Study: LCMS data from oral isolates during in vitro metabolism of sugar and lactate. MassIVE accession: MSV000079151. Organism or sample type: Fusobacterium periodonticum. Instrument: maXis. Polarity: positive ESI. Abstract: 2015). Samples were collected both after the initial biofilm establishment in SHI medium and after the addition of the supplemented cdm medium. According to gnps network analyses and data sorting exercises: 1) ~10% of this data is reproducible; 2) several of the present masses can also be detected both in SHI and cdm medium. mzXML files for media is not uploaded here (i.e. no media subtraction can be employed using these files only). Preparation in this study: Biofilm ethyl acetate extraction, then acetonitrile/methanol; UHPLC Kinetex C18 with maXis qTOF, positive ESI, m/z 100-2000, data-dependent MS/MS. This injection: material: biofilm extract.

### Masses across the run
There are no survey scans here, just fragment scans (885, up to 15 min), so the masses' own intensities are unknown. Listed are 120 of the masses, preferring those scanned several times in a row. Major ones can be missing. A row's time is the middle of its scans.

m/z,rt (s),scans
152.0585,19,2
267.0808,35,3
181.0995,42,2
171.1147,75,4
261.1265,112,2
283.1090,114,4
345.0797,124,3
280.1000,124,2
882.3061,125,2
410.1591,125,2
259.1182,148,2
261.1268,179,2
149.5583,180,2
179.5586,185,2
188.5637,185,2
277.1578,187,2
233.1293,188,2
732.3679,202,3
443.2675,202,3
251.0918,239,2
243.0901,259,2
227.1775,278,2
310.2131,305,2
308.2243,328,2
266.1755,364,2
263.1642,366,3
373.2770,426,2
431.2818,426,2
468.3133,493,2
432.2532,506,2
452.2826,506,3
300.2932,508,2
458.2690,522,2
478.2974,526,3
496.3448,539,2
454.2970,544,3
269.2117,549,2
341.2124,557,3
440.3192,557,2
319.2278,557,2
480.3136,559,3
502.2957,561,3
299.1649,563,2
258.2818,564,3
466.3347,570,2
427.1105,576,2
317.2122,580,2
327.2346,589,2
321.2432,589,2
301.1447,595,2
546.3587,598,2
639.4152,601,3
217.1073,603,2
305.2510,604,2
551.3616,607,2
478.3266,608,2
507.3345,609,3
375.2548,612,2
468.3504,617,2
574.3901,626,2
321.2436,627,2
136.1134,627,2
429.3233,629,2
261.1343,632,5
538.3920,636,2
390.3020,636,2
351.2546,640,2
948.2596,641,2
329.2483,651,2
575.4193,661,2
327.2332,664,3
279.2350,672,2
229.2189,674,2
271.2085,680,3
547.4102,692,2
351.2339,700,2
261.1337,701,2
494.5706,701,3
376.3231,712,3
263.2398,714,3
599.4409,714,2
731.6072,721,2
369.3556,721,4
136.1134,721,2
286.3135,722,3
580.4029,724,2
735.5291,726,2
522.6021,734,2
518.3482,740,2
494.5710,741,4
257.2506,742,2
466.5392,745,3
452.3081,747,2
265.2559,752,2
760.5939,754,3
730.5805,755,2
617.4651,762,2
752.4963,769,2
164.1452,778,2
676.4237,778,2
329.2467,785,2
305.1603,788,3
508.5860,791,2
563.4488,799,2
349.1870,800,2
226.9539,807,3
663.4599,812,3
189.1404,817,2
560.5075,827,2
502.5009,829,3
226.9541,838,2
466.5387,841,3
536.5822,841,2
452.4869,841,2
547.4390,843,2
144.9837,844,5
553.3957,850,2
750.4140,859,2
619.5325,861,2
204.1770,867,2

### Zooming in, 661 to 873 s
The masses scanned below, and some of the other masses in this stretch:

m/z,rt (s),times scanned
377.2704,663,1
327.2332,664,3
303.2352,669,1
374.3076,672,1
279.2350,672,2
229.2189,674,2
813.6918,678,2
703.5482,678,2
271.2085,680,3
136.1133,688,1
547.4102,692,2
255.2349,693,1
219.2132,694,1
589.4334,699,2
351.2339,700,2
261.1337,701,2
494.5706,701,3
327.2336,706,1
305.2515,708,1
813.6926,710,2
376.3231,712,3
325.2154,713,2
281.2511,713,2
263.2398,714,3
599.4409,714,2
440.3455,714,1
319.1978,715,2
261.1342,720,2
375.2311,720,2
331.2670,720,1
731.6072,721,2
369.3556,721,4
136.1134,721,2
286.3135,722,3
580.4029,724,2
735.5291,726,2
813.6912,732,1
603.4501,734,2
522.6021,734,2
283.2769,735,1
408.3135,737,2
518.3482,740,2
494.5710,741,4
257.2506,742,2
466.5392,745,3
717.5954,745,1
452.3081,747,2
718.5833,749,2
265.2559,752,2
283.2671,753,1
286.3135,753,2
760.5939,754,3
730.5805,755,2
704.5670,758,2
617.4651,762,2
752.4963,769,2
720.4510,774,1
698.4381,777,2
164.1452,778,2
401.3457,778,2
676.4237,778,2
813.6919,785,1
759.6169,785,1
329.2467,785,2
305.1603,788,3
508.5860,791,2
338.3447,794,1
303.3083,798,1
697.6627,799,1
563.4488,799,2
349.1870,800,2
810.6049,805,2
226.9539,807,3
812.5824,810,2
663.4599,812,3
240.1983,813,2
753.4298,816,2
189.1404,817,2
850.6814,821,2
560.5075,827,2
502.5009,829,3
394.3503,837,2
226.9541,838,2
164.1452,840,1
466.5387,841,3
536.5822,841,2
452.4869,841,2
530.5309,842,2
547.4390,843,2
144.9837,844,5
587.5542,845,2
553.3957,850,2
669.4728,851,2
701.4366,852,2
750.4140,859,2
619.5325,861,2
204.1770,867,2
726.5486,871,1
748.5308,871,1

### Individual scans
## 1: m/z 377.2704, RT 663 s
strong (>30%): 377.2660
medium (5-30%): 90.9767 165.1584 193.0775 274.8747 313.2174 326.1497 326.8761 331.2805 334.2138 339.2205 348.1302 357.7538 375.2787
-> Composition C21H38NaO4+; not identified further. Another ion of the same compound would help confirm this. Much of the strong signal is not assigned to this ion.

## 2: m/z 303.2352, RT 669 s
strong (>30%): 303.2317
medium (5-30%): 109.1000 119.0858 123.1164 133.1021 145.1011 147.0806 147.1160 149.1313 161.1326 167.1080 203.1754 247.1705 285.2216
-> Composition C20H31O2+; not identified further.
Peaks: m/z 303.2317 C20H31O2+ (precursor); m/z 285.2216 C20H29O+ (loss of H2O); m/z 247.1705 C16H23O2+ (loss of C4H8); m/z 167.1080 C10H15O2+ (loss of C10H16); m/z 161.1326 C12H17+ (loss of C8H14O2); m/z 149.1313 C11H17+ (loss of C9H14O2); m/z 147.1160 C11H15+ (loss of C9H16O2); m/z 147.0806 C10H11O+ (loss of C10H20O); m/z 145.1011 C11H13+ (loss of C9H18O2); m/z 133.1021 C10H13+ (loss of C10H18O2); m/z 123.1164 C9H15+ (loss of C11H16O2); m/z 119.0858 C9H11+ (loss of C11H20O2); m/z 109.1000 C8H13+ (loss of C12H18O2)

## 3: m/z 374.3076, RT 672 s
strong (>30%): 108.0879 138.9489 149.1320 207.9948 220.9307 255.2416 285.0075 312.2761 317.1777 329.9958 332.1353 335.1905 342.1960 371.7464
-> Ion formula probably C22H41NNaO2+. Another ion of the same compound would help confirm this.

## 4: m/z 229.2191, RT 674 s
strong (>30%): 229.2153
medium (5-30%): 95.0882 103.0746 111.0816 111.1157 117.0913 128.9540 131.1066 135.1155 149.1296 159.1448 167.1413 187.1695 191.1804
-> Ion formula probably C14H29O2+.

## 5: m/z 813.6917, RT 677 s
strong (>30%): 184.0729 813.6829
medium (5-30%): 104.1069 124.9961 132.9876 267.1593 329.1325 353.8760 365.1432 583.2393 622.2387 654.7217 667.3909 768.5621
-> Level 3: SM 42:2;O2 | C47H93N2O6P | [M+H]+.
Peaks: m/z 813.6829 C47H94N2O6P+ (precursor); m/z 184.0729 C5H15NO4P+; m/z 104.1069 C5H14NO+

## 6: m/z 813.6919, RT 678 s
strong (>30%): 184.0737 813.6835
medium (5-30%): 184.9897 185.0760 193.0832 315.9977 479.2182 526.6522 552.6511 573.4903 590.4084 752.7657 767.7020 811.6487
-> [M+H]+ of SM 42:2;O2, C47H93N2O6P (rule-based lipid annotation). Only the total of carbons and double bonds is known.

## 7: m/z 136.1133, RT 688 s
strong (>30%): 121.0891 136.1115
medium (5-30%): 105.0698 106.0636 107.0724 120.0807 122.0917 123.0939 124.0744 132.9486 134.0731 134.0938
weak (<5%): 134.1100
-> Composition C9H14N+; not identified further. Class: Pyridines and derivatives.
Peaks: m/z 120.0807 C8H10N+ (loss of CH4); m/z 106.0636 C7H8N+ (loss of C2H6); m/z 105.0698 C8H9+ (loss of CH5N)

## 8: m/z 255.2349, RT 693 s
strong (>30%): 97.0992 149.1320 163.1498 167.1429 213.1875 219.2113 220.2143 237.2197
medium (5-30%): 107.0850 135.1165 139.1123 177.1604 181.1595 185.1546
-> Composition C16H31O2+; not identified further.
Peaks: m/z 237.2197 C16H29O+ (loss of H2O); m/z 219.2113 C16H27+ (loss of 2 H2O); m/z 185.1546 C11H21O2+ (loss of C5H10); m/z 181.1595 C12H21O+ (loss of C4H10O); m/z 167.1429 C11H19O+ (loss of C5H12O); m/z 139.1123 C9H15O+ (loss of C7H16O); m/z 135.1165 C10H15+; m/z 107.0850 C8H11+; m/z 97.0992 C7H13+ (loss of C9H18O2)

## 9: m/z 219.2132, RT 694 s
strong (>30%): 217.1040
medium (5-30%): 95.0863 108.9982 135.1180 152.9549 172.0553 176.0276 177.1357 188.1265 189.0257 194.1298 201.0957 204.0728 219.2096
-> Low-mass fragments fit 135.1180 C10H15+, 95.0863 C7H11+. No confident formula. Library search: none.

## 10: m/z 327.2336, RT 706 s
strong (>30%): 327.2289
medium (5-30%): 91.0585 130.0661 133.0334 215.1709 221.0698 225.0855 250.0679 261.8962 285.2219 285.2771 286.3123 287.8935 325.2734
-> Composition C20H32NaO2+; not identified further. Another ion of the same compound would help confirm this.

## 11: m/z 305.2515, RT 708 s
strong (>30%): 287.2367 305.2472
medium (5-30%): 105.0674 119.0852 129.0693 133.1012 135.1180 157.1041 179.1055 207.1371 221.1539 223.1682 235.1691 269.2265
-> A weak lead: FA 20:4, C20H32O2, [M+H]+.
Peaks: m/z 305.2472 C20H33O2+ (precursor); m/z 287.2367 C20H31O+ (loss of H2O); m/z 269.2265 C20H29+ (loss of 2 H2O); m/z 235.1691 C15H23O2+ (loss of C5H10); m/z 223.1682 C14H23O2+ (loss of C6H10); m/z 221.1539 C14H21O2+ (loss of C6H12); m/z 207.1371 C13H19O2+ (loss of C7H14); m/z 179.1055 C11H15O2+ (loss of C9H18); m/z 135.1180 C10H15+ (loss of C10H18O2); m/z 133.1012 C10H13+ (loss of C10H20O2); m/z 129.0693 C10H9+; m/z 119.0852 C9H11+ (loss of C11H22O2)

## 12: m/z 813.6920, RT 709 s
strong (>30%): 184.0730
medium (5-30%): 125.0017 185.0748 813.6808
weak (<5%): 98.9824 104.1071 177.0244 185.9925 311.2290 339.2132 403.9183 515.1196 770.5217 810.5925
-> sphingomyelin; SM 42:2;O2; C47H93N2O6P; [M+H]+. Only the total of carbons and double bonds is known.
Peaks: m/z 813.6808 C47H94N2O6P+ (precursor); m/z 184.0730 C5H15NO4P+

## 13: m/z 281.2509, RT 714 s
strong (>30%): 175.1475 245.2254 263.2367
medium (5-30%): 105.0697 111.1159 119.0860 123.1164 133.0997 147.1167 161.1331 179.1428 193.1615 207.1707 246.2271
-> Composition C18H33O2+; not identified further.
Peaks: m/z 263.2367 C18H31O+ (loss of H2O); m/z 245.2254 C18H29+ (loss of 2 H2O); m/z 179.1428 C12H19O+ (loss of C6H14O); m/z 147.1167 C11H15+; m/z 133.0997 C10H13+; m/z 123.1164 C9H15+ (loss of C9H18O2); m/z 119.0860 C9H11+; m/z 111.1159 C8H15+ (loss of C10H18O2); m/z 105.0697 C8H9+

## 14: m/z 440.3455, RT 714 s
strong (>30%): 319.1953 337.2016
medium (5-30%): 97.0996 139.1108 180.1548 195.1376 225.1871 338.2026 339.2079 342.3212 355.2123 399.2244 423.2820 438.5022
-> Low-mass fragments fit 97.0996 C7H13+. No confident formula. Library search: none.

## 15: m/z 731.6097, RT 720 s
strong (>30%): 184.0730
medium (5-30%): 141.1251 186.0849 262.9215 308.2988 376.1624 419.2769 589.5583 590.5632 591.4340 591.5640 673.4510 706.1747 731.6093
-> SM 36:1;O2, C41H83N2O6P, [M+H]+; sphingomyelin by its class-specific fragments.
Peaks: m/z 731.6093 C41H84N2O6P+ (precursor); m/z 590.5632 C35H77NO3P+ (loss of C6H7NO3); m/z 184.0730 C5H15NO4P+

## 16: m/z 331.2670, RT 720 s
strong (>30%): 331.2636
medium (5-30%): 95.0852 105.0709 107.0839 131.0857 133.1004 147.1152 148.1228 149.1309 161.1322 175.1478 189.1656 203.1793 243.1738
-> Composition C22H35O2+; not identified further.
Peaks: m/z 331.2636 C22H35O2+ (precursor); m/z 243.1738 C17H23O+ (loss of C5H12O); m/z 203.1793 C15H23+ (loss of C7H12O2); m/z 189.1656 C14H21+ (loss of C8H14O2); m/z 175.1478 C13H19+ (loss of C9H16O2); m/z 161.1322 C12H17+ (loss of C10H18O2); m/z 149.1309 C11H17+ (loss of C11H18O2); m/z 147.1152 C11H15+ (loss of C11H20O2); m/z 133.1004 C10H13+ (loss of C12H22O2); m/z 131.0857 C10H11+; m/z 107.0839 C8H11+; m/z 105.0709 C8H9+; m/z 95.0852 C7H11+

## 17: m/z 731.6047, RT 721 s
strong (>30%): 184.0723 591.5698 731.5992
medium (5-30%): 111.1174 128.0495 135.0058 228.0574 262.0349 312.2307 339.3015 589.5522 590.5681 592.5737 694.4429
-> sphingomyelin; SM 36:1;O2; C41H83N2O6P; [M+H]+.
Peaks: m/z 731.5992 C41H84N2O6P+ (precursor); m/z 590.5681 C35H77NO3P+ (loss of C6H7NO3); m/z 184.0723 C5H15NO4P+; m/z 128.0495 C9H6N+; m/z 111.1174 C8H15+

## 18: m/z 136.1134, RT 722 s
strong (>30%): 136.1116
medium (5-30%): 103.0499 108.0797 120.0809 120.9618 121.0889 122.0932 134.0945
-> Composition C9H14N+; not identified further. Class: Pyridines and derivatives.
Peaks: m/z 136.1116 C9H14N+ (precursor); m/z 120.0809 C8H10N+ (loss of CH4); m/z 108.0797 C7H10N+ (loss of C2H4)

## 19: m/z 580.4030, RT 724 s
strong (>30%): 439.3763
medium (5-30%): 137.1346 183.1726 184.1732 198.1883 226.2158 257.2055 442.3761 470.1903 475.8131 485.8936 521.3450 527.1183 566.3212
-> Fragments are those of a phosphatidylethanolamine. Mass fits PE 24:0, C29H58NO8P, as [M+H]+. Sum composition; the individual chains are not resolved.
Peaks: m/z 439.3763 C27H51O4+ (loss of C2H8NO4P); m/z 226.2158 C14H28NO+; m/z 183.1726 C12H23O+

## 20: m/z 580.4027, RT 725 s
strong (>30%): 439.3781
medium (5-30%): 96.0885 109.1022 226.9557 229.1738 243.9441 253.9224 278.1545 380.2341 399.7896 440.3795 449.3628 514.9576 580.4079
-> PE 24:0, C29H58NO8P, [M+H]+; phosphatidylethanolamine by its class-specific fragments. Only the total of carbons and double bonds is known.
Peaks: m/z 449.3628 C28H49O4+; m/z 439.3781 C27H51O4+ (loss of C2H8NO4P); m/z 278.1545 C19H20NO+; m/z 109.1022 C8H13+

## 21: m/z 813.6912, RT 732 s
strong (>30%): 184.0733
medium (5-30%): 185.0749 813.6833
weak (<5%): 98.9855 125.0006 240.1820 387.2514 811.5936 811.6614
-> SM 42:2;O2, C47H93N2O6P, [M+H]+; sphingomyelin by its class-specific fragments.
Peaks: m/z 813.6833 C47H94N2O6P+ (precursor); m/z 125.0006 C2H6O4P+

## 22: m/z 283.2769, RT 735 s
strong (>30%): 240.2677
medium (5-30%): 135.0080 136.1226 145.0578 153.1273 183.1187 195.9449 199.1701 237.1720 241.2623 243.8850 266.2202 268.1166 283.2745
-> Mass differences fit C2H2O to 241.2623, HNCO to 240.2677. Candidate ion formulas, none certain: C17H35N2O+, score 0.19. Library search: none.

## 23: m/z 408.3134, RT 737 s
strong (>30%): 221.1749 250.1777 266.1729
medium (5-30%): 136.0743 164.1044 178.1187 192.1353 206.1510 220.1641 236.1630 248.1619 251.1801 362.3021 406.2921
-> Candidate ion formulas, none certain: C24H42NO4+, score 0.71. If C24H42NO4+: assigned ions: 362.3021 C23H40NO2+, 266.1729 C15H24NO3+, 250.1777 C15H24NO2+, 248.1619 C15H22NO2+, 236.1630 C14H22NO2+, 221.1749 C11H25O4+, 136.0743 C8H10NO+. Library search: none.

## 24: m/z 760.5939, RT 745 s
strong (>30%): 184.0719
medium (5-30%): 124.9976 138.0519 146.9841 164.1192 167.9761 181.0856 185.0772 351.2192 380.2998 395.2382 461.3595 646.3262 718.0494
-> [M+H]+ of PC 34:1, C42H82NO8P.
Peaks: m/z 184.0719 C5H15NO4P+; m/z 181.0856 C10H13O3+; m/z 146.9841 C4H4O4P+

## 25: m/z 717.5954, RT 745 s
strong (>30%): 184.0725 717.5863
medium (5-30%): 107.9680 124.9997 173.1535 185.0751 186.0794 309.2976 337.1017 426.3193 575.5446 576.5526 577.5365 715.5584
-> Lipid: SM 35:1;O2 (C40H81N2O6P, [M+H]+).
Peaks: m/z 717.5863 C40H82N2O6P+ (precursor); m/z 576.5526 C34H75NO3P+ (loss of C6H7NO3); m/z 184.0725 C5H15NO4P+; m/z 173.1535 C10H21O2+

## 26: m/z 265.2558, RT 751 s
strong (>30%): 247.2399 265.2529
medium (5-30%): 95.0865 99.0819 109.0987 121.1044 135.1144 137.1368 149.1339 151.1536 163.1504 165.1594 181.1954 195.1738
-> Ion formula probably C18H33O+.

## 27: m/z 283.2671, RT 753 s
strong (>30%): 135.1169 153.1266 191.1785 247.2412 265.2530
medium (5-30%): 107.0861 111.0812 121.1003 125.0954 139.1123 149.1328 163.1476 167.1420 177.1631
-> Composition C18H35O2+; not identified further.
Peaks: m/z 265.2530 C18H33O+ (loss of H2O); m/z 247.2412 C18H31+ (loss of 2 H2O); m/z 167.1420 C11H19O+ (loss of C7H16O); m/z 153.1266 C10H17O+ (loss of C8H18O); m/z 149.1328 C11H17+; m/z 139.1123 C9H15O+ (loss of C9H20O); m/z 135.1169 C10H15+; m/z 125.0954 C8H13O+ (loss of C10H22O); m/z 121.1003 C9H13+; m/z 111.0812 C7H11O+ (loss of C11H24O); m/z 107.0861 C8H11+

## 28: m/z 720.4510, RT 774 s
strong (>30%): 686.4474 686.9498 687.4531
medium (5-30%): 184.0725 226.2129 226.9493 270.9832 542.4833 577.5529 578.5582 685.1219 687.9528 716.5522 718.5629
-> Ion formula probably C36H67NO11P+. A better scan would help confirm this.

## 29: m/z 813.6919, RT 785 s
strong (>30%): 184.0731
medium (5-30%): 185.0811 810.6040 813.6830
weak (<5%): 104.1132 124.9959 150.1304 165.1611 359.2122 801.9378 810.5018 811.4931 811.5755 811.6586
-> [M+H]+ of SM 42:2;O2, C47H93N2O6P (rule-based lipid annotation).

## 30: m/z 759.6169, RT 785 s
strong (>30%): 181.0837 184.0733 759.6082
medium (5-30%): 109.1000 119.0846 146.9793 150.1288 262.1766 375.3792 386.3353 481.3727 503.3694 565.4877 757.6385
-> Low-mass fragments fit 150.1288 C10H16N+. No confident formula. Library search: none.

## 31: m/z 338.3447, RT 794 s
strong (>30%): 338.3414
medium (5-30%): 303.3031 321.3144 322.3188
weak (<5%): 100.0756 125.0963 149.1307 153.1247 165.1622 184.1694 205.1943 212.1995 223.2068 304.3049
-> Likely the lipid FA 22:1 amide (C22H43NO, [M+H]+).
Peaks: m/z 338.3414 C22H44NO+ (precursor); m/z 321.3144 C22H41O+ (loss of NH3); m/z 303.3031 C22H39+ (loss of H2O + NH3); m/z 223.2068 C15H27O+ (loss of C7H17N); m/z 212.1995 C13H26NO+ (loss of C9H18); m/z 184.1694 C11H22NO+ (loss of C11H22); m/z 165.1622 C12H21+ (loss of C10H23NO); m/z 149.1307 C11H17+; m/z 125.0963 C8H13O+; m/z 100.0756 C5H10NO+

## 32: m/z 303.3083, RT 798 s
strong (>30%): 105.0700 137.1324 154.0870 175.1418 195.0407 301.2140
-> Ion formula probably C22H39+. Possibly formed in the source.

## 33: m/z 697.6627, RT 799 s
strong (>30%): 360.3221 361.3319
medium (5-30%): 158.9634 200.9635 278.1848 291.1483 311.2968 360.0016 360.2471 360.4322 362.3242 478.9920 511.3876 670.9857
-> Appears at about the same time as scan 31, and the two masses fit one molecule, C22H43NO, as [M+H]+ there and [2M+Na]+ here. That would make the ion C44H86N2NaO2+.
Peaks: m/z 311.2968 C20H39O2+

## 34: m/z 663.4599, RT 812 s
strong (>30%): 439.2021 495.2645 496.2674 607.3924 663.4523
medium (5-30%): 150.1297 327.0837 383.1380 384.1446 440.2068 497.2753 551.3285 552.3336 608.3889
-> [M+H]+ of C42H63O4P. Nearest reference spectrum Tris(2,4-di-tert-butylphenyl)phosphate, CC(C)(C)c1cc(C(C)(C)C)ccc1OP(=O)(Oc1ccc(C(C)(C)C)cc1C(C)(C)C)Oc1ccc(C(C)(C)C)cc1C(C)(C)C; the fit is partial, so an isomer is as likely. Compound class: Organic acids and derivatives / Organic phosphoric acids and derivatives.
Peaks: m/z 663.4523 C42H64O4P+ (precursor); m/z 607.3924 C38H56O4P+ (loss of C4H8); m/z 551.3285 C34H48O4P+ (loss of C8H16); m/z 497.2753 C30H42O4P+ (loss of C12H22); m/z 495.2645 C30H40O4P+ (loss of C12H24); m/z 439.2021 C26H32O4P+; m/z 383.1380 C22H24O4P+

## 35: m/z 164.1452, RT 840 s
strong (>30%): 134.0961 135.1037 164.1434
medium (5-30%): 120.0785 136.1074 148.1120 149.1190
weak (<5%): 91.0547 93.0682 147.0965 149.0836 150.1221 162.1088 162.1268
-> Likely formula C11H17N ([M+H]+, ion C11H18N+).
Peaks: m/z 164.1434 C11H18N+ (precursor); m/z 148.1120 C10H14N+ (loss of CH4); m/z 134.0961 C9H12N+ (loss of C2H6); m/z 91.0547 C7H7+ (loss of C4H11N)

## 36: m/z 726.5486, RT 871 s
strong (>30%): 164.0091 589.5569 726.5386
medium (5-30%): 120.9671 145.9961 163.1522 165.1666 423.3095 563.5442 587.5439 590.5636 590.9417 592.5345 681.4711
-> A weak lead: PE O-34:1, C39H78NO7P, [M+Na]+. Another ion of the same compound would help confirm this.
Peaks: m/z 726.5386 C39H78NNaO7P+ (precursor); m/z 590.5636 C35H77NO3P+ (loss of C4HNaO4); m/z 589.5569 C37H74NaO3+ (loss of C2H4NO4P); m/z 563.5442 C37H71O3+ (loss of C2H7NNaO4P); m/z 145.9961 C2H6NNaO3P+; m/z 120.9671 C2H2O4P+

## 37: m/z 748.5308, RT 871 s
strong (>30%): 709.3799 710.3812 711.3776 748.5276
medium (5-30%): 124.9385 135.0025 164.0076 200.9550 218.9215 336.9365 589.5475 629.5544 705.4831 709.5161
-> Appears at about the same time as scan 36, and the two masses fit one molecule, C39H78NO7P, as [M+Na]+ there and [M+2Na-H]+ here. Going by this scan only: No confident formula. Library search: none.

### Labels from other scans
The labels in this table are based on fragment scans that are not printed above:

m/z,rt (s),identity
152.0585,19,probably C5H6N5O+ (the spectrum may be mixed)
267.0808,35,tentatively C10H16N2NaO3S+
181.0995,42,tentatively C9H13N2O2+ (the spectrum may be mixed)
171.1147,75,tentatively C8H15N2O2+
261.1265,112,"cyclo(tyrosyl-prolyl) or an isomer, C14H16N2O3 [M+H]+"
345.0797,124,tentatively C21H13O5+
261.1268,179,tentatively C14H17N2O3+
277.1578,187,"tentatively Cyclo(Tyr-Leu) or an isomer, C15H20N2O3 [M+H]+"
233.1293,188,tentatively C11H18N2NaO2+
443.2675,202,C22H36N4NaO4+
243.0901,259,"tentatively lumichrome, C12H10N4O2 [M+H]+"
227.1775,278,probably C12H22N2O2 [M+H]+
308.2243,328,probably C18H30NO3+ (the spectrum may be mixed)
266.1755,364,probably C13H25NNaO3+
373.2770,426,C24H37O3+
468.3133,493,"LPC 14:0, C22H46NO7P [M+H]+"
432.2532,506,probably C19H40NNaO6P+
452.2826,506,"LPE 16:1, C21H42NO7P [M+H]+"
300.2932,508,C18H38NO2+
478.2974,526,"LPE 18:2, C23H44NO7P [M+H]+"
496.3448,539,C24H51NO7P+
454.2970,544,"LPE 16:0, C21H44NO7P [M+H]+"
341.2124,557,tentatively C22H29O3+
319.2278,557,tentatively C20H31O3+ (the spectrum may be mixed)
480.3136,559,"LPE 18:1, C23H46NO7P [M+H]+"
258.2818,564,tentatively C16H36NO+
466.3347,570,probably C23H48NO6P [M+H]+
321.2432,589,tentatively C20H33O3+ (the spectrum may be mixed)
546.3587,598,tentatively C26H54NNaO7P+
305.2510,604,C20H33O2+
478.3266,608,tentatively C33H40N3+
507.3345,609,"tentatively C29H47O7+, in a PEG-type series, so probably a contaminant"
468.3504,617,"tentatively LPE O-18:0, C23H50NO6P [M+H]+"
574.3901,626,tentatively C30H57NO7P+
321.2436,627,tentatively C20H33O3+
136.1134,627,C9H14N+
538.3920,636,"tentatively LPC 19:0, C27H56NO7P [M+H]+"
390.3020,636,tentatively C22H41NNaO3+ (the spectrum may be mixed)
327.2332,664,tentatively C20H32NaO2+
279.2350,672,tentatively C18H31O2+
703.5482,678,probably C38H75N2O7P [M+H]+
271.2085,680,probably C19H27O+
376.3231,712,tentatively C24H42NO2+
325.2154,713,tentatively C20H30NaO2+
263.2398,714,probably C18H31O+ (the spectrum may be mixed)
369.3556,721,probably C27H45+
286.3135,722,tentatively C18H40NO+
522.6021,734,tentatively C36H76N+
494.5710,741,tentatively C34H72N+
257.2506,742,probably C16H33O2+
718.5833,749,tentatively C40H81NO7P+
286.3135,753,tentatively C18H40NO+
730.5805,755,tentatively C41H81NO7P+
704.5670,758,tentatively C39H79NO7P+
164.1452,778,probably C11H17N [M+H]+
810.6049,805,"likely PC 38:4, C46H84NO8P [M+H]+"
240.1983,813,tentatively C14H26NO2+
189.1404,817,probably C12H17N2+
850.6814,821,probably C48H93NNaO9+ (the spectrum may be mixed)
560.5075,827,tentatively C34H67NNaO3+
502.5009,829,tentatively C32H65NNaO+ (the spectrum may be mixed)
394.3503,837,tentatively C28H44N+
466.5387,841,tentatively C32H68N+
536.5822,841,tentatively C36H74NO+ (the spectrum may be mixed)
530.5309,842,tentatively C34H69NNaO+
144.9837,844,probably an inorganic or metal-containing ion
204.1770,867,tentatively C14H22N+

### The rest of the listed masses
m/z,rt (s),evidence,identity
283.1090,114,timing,probably [M+Na]+ of the molecule that gives 261.1265 (cyclo(tyrosyl-prolyl) or an isomer)
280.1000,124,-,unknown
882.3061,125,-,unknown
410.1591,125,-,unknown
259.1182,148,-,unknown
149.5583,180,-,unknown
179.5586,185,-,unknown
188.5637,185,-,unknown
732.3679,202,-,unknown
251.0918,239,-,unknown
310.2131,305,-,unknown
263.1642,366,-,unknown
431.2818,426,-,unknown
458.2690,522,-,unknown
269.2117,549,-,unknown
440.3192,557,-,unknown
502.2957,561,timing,probably [M+Na]+ of the molecule that gives 480.3136 (LPE 18:1)
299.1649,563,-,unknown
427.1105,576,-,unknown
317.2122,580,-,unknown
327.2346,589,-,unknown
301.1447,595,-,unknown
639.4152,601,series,"probably a PEG-type polymer or detergent, in a series 44.026 Da apart in neutral mass"
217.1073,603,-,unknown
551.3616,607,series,"probably a PEG-type polymer or detergent, in a series 44.026 Da apart in neutral mass"
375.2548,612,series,"probably a PEG-type polymer or detergent, in a series 44.026 Da apart in neutral mass"
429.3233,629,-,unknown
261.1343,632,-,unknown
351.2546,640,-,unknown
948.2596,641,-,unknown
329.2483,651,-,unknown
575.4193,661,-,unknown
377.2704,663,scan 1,probably C21H38NaO4+ (the spectrum may be mixed)
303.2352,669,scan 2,C20H31O2+
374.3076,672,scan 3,tentatively C22H41NNaO2+
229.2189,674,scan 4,tentatively C14H29O2+
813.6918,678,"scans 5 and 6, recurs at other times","SM 42:2;O2, C47H93N2O6P [M+H]+ (perhaps background, or a peak's tail)"
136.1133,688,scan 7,C9H14N+
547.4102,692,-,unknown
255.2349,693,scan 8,C16H31O2+
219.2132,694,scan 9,unknown
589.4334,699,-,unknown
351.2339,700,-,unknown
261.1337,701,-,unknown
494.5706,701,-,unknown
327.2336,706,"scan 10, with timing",probably [M+Na]+ of the molecule that gives 305.2515 (tentatively FA 20:4)
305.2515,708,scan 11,"tentatively FA 20:4, C20H32O2 [M+H]+"
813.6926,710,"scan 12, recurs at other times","SM 42:2;O2, C47H93N2O6P [M+H]+ (perhaps background, or a peak's tail)"
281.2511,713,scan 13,C18H33O2+
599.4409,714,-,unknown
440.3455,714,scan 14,unknown
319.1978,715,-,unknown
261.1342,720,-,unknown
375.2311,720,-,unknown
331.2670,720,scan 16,C22H35O2+
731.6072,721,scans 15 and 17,"SM 36:1;O2, C41H83N2O6P [M+H]+"
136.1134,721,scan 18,C9H14N+
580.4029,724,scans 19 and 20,"PE 24:0, C29H58NO8P [M+H]+"
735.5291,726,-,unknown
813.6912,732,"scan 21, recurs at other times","SM 42:2;O2, C47H93N2O6P [M+H]+ (perhaps background, or a peak's tail)"
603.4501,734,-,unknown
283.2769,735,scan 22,unknown
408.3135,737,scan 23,unknown
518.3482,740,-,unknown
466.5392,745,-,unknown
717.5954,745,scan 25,"SM 35:1;O2, C40H81N2O6P [M+H]+"
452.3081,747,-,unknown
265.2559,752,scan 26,tentatively C18H33O+
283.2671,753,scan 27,C18H35O2+
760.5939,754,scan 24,"PC 34:1, C42H82NO8P [M+H]+"
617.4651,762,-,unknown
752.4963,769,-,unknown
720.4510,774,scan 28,"tentatively C36H67NO11P+, in a PEG-type series, so probably a contaminant"
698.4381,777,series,"probably a PEG-type polymer or detergent, in a series 44.026 Da apart in neutral mass"
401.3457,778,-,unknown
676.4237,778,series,"probably a PEG-type polymer or detergent, in a series 44.026 Da apart in neutral mass"
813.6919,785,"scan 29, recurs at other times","SM 42:2;O2, C47H93N2O6P [M+H]+ (perhaps background, or a peak's tail)"
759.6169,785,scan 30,unknown
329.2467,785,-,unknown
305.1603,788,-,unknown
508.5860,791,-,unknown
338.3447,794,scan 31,"likely FA 22:1 amide, C22H43NO [M+H]+, usually a lab contaminant"
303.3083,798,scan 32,tentatively C22H39+
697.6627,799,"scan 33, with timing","probably [2M+Na]+ of the molecule that gives 338.3447 (likely FA 22:1 amide), usually a lab contaminant"
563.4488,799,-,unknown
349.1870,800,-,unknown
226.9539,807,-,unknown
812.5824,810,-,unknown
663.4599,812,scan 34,"tentatively Tris(2,4-di-tert-butylphenyl)phosphate or an isomer, C42H63O4P [M+H]+, usually a lab contaminant"
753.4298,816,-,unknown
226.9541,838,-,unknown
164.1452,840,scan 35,probably C11H17N [M+H]+
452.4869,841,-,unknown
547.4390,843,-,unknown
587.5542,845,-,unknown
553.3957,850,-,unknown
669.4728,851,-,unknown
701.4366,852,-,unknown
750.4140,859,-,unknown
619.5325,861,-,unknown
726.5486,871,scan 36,"tentatively PE O-34:1, C39H78NO7P [M+Na]+"
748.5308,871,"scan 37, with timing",probably [M+2Na-H]+ of the molecule that gives 726.5486 (tentatively PE O-34:1)

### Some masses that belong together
- At 112 s, 2 masses probably come from one molecule, cyclo(tyrosyl-prolyl) or an isomer (C14H16N2O3): 261.1265 [M+H]+ and 283.1090 [M+Na]+.
- At 559 s, 2 masses probably come from one molecule, LPE 18:1 (C23H46NO7P): 480.3136 [M+H]+ and 502.2957 [M+Na]+.
- At 708 s, 2 masses probably come from one molecule, tentatively FA 20:4 (C20H32O2): 305.2515 [M+H]+ and 327.2336 [M+Na]+.
- At 794 s, 2 masses probably come from one molecule, likely FA 22:1 amide (C22H43NO), usually a lab contaminant: 338.3447 [M+H]+ and 697.6627 [2M+Na]+.
- At 871 s, 2 masses probably come from one molecule, tentatively PE O-34:1 (C39H78NO7P): 726.5486 [M+Na]+ and 748.5308 [M+2Na-H]+.